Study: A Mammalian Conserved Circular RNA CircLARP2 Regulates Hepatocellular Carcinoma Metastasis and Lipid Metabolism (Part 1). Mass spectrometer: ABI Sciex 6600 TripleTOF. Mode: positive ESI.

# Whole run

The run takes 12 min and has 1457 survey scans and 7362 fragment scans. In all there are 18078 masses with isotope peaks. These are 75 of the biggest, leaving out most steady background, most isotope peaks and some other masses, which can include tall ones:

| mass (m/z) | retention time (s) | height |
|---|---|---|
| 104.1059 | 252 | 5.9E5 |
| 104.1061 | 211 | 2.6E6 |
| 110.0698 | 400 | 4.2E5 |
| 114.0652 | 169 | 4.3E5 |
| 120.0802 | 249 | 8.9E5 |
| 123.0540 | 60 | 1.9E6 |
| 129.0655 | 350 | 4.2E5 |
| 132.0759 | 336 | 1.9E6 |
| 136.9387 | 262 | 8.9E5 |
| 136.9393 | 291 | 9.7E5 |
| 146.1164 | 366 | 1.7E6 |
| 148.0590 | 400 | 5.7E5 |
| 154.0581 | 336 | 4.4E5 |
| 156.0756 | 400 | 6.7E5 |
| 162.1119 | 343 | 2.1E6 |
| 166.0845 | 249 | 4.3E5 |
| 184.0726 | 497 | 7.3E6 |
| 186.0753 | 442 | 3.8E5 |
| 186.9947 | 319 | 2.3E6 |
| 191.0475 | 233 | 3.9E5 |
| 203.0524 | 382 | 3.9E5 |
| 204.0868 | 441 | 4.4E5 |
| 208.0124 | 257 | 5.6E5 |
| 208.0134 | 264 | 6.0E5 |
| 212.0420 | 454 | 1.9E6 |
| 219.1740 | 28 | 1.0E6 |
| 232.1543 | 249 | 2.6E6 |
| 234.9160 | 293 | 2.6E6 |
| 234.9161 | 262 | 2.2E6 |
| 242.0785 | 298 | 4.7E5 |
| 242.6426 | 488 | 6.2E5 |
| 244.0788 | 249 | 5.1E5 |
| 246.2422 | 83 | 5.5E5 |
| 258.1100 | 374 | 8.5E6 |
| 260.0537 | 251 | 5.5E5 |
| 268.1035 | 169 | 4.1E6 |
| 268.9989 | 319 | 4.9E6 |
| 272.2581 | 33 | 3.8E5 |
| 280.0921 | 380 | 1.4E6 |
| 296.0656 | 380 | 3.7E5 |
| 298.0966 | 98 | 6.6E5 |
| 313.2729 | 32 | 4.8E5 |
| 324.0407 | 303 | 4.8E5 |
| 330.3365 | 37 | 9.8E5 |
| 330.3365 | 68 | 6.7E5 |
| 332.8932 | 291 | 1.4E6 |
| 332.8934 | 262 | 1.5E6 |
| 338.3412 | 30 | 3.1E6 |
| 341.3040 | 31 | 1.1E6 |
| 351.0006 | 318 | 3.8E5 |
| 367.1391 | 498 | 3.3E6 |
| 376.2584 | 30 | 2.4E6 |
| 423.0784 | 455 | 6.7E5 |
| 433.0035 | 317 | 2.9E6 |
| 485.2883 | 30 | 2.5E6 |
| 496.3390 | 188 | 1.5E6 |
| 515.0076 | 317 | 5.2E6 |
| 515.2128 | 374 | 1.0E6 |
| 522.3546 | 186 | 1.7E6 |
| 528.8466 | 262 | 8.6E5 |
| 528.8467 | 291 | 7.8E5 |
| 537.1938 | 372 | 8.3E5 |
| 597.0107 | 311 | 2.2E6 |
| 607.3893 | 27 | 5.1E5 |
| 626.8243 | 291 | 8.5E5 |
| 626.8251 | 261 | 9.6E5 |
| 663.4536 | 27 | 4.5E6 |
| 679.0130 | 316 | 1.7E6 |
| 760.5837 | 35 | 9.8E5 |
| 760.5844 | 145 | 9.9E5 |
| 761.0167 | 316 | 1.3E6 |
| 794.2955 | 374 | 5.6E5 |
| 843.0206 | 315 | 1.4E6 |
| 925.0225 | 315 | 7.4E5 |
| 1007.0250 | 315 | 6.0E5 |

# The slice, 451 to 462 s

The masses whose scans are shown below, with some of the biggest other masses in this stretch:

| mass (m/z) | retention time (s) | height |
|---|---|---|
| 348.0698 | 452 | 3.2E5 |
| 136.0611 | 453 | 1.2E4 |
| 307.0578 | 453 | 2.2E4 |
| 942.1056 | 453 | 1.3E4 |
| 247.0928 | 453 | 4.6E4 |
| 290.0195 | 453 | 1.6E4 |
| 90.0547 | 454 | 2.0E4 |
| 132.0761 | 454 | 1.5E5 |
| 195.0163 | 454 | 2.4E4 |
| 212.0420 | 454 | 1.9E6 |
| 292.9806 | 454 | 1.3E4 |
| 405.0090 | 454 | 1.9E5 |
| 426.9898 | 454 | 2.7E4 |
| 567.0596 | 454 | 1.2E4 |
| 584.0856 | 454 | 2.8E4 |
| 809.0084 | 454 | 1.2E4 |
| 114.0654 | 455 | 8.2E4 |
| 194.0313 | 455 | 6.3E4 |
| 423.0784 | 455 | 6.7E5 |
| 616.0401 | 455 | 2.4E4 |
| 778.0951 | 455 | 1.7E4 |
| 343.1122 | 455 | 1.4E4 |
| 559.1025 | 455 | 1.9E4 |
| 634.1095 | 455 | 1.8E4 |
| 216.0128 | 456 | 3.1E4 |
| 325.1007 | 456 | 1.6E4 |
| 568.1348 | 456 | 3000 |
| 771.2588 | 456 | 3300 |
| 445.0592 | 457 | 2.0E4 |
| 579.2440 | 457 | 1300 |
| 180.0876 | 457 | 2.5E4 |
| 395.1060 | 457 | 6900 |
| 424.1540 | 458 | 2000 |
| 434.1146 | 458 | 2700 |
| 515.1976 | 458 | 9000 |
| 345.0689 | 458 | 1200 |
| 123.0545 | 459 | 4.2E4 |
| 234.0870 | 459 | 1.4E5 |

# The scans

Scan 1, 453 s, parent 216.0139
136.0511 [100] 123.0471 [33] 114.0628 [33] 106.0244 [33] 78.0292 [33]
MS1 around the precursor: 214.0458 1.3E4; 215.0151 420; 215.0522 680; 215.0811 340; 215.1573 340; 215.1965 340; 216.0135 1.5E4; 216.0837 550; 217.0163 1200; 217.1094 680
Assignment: Best ion formula, uncertain: C4H8N3NaO4P+. Much of the strong signal is not assigned to this ion.

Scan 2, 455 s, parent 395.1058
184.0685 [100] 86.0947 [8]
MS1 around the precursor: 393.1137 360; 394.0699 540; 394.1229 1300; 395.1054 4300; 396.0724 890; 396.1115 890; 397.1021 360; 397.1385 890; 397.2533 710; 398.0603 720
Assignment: Ranked ion formulas (unconfirmed): C19H18F3N2O2S+ 0.13.

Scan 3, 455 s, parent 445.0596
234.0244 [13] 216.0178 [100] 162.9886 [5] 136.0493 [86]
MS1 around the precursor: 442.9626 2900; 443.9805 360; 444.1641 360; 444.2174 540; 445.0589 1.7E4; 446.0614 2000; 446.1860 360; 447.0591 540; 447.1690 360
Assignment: Best ion formula, uncertain: C8H20N6NaO10P2+. Confidence 0.84.

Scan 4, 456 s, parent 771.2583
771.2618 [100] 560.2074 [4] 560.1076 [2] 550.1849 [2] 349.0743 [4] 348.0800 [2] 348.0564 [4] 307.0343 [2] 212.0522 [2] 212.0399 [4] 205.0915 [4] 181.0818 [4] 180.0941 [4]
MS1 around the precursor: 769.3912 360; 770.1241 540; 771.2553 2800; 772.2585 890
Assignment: Tentatively Glycan Man2a, CC(=O)NC1C(O)OC(CO)C(OC2OC(CO)C(OC3OC(COC4OC(CO)C(O)C(O)C4O)C(O)C(O)C3O)C(O)C2NC(C)=O)C1O or a related isomer (C28H48N2O21, [M+Na]+). Another ion of the same compound would help confirm this. Confidence 0.66.

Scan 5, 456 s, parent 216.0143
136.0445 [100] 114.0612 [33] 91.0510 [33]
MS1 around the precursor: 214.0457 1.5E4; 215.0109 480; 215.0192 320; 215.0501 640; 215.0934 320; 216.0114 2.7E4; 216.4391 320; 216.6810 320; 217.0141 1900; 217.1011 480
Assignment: Best ion formula, uncertain: C4H8N3NaO4P+. Much of the strong signal is not assigned to this ion.

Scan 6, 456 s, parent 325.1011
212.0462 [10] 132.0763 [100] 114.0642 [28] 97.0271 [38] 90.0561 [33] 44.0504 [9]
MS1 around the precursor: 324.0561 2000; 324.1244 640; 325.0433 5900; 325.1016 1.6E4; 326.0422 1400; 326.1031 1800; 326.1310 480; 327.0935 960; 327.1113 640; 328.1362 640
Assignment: Fragments with one fitting formula: 90.0561 C3H8NO2+, 44.0504 C2H6N+.

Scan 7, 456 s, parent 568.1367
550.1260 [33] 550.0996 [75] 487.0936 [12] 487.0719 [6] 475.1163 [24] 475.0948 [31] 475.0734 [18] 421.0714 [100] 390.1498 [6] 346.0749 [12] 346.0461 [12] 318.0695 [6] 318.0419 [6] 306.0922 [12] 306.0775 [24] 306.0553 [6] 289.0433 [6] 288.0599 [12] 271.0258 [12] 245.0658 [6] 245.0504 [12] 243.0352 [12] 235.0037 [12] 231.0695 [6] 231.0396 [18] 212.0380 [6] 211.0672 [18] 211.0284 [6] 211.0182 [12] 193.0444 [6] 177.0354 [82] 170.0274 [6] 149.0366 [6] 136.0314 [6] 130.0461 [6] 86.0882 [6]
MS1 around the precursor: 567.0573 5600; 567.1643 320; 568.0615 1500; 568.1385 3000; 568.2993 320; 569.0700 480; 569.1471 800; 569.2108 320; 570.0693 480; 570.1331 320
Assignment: Mass differences fit H2O to 550.1260. Ranked ion formulas (unconfirmed): C27H26N3O9S+ 0.19.

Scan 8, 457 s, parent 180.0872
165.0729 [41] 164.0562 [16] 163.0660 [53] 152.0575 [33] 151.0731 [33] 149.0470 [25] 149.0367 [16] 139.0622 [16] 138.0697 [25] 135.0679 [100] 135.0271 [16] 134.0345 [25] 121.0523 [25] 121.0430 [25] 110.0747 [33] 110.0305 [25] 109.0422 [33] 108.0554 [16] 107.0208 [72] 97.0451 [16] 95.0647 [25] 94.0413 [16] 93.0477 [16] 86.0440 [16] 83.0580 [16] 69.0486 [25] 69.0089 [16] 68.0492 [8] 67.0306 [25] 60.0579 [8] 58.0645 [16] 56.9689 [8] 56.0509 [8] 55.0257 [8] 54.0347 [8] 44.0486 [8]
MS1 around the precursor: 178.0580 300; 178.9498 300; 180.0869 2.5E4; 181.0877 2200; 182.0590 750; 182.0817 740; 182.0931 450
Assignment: Best ion formula, uncertain: C7H10N5O+. A better scan would help confirm this. Much of the strong signal is not assigned to this ion.

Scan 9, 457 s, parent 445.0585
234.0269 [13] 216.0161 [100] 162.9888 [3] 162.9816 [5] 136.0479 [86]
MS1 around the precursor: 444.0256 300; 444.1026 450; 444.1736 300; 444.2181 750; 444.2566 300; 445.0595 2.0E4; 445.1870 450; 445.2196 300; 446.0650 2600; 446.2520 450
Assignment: Best ion formula, uncertain: C8H20N6NaO10P2+. Confidence 0.84.

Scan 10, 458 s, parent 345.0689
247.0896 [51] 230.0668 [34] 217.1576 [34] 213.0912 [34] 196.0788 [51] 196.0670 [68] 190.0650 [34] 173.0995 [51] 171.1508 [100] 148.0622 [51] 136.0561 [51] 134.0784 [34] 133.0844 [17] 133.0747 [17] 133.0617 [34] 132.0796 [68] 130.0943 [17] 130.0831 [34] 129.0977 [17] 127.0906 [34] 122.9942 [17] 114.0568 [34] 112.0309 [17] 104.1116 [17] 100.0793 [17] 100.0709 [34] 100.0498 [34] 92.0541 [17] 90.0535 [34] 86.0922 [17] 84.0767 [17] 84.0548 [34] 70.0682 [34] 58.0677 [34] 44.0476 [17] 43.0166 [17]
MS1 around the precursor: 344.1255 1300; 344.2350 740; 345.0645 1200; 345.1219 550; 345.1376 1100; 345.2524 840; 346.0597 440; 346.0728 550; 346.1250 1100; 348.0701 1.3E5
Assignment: Best ion formula, uncertain: C11H18N2NaO7S+. Another ion of the same compound would help confirm this. Confidence 0.61.

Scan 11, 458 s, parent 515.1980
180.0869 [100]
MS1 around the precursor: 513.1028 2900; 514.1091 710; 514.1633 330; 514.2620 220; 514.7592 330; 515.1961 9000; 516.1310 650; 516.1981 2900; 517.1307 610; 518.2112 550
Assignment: Ranked ion formulas (unconfirmed): C24H32N2NaO9+ 0.11.

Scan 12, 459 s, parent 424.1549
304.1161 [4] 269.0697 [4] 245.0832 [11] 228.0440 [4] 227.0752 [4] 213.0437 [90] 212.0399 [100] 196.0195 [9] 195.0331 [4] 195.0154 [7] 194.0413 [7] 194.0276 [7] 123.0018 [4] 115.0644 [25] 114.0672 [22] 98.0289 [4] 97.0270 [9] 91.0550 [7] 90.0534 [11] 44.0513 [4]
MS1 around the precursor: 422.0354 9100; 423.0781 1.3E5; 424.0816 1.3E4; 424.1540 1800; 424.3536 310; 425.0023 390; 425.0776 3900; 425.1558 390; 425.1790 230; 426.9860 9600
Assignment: Fragments with one fitting formula: 91.0550 C7H7+, 90.0534 C3H8NO2+. The spectrum may be mixed.

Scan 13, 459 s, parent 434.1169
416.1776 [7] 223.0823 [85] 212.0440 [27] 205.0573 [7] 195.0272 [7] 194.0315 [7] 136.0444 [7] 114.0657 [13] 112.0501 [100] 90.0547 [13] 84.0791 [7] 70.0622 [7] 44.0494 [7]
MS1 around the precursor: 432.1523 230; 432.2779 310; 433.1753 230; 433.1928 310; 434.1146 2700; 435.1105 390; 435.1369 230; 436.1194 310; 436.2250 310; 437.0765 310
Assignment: Fragments with one fitting formula: 90.0547 C3H8NO2+, 84.0791 C5H10N+, 44.0494 C2H6N+. Ranked ion formulas (unconfirmed): C19H20N3O9+ 0.09.

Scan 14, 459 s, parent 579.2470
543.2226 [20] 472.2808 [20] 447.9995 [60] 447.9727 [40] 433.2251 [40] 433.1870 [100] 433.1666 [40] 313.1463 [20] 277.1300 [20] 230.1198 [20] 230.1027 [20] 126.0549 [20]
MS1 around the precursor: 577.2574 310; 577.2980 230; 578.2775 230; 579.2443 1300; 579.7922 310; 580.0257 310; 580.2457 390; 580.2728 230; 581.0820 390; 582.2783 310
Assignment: Mass differences fit 2 H2O to 543.2226, C6H10O4 to 433.1870.

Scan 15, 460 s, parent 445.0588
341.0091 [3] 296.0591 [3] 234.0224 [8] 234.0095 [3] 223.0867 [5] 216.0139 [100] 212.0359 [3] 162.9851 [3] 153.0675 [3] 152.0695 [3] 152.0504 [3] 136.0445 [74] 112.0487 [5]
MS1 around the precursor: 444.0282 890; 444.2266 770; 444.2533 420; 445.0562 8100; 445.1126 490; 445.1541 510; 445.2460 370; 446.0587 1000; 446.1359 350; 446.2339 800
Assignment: Best ion formula, uncertain: C8H20N6NaO10P2+. Confidence 0.84.

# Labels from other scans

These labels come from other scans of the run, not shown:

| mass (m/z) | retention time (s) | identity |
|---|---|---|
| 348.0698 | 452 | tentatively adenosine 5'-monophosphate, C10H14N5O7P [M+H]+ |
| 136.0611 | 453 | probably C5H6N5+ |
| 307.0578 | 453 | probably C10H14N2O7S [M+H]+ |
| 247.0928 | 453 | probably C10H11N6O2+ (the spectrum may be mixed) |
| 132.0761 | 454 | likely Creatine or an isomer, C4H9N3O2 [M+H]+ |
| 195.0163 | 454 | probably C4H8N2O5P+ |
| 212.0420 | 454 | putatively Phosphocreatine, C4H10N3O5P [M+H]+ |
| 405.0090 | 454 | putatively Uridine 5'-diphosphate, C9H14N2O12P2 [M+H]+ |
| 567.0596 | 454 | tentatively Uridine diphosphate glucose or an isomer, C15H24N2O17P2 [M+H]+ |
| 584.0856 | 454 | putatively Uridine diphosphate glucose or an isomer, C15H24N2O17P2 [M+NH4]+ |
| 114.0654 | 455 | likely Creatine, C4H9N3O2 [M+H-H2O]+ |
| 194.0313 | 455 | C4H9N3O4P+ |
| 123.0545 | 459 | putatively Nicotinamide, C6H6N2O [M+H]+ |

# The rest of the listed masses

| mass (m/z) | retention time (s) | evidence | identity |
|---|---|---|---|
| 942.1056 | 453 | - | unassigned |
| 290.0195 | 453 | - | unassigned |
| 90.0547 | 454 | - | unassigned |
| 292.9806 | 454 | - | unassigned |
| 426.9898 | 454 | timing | probably [M+Na]+ of the molecule that gives 405.0090 (putatively Uridine 5'-diphosphate) |
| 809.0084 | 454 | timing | probably [2M+H]+ of the molecule that gives 405.0090 (putatively Uridine 5'-diphosphate) |
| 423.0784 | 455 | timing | probably [2M+H]+ of the molecule that gives 212.0420 (putatively Phosphocreatine) |
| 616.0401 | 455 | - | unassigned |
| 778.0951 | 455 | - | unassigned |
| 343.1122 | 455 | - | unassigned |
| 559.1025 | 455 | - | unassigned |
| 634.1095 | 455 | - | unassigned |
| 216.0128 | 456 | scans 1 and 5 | tentatively C4H8N3NaO4P+ (the spectrum may be mixed) |
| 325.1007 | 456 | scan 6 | unassigned |
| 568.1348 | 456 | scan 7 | unassigned |
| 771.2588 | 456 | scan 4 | tentatively Glycan Man2a or an isomer, C28H48N2O21 [M+Na]+ |
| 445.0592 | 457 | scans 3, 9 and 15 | tentatively C8H20N6NaO10P2+ |
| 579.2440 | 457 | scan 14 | unassigned |
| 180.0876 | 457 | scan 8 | tentatively C7H10N5O+ (the spectrum may be mixed) |
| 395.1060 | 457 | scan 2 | unassigned |
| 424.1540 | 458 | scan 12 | unassigned |
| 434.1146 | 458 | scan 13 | unassigned |
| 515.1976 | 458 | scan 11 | unassigned |
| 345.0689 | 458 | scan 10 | tentatively C11H18N2NaO7S+ |
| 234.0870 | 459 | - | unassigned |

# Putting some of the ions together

- At 454 s, 2 masses probably come from one molecule, putatively Phosphocreatine (C4H10N3O5P): 212.0420 [M+H]+ and 423.0784 [2M+H]+.
- At 454 s, 3 masses probably come from one molecule, putatively Uridine 5'-diphosphate (C9H14N2O12P2): 405.0090 [M+H]+, 426.9898 [M+Na]+ and 809.0084 [2M+H]+.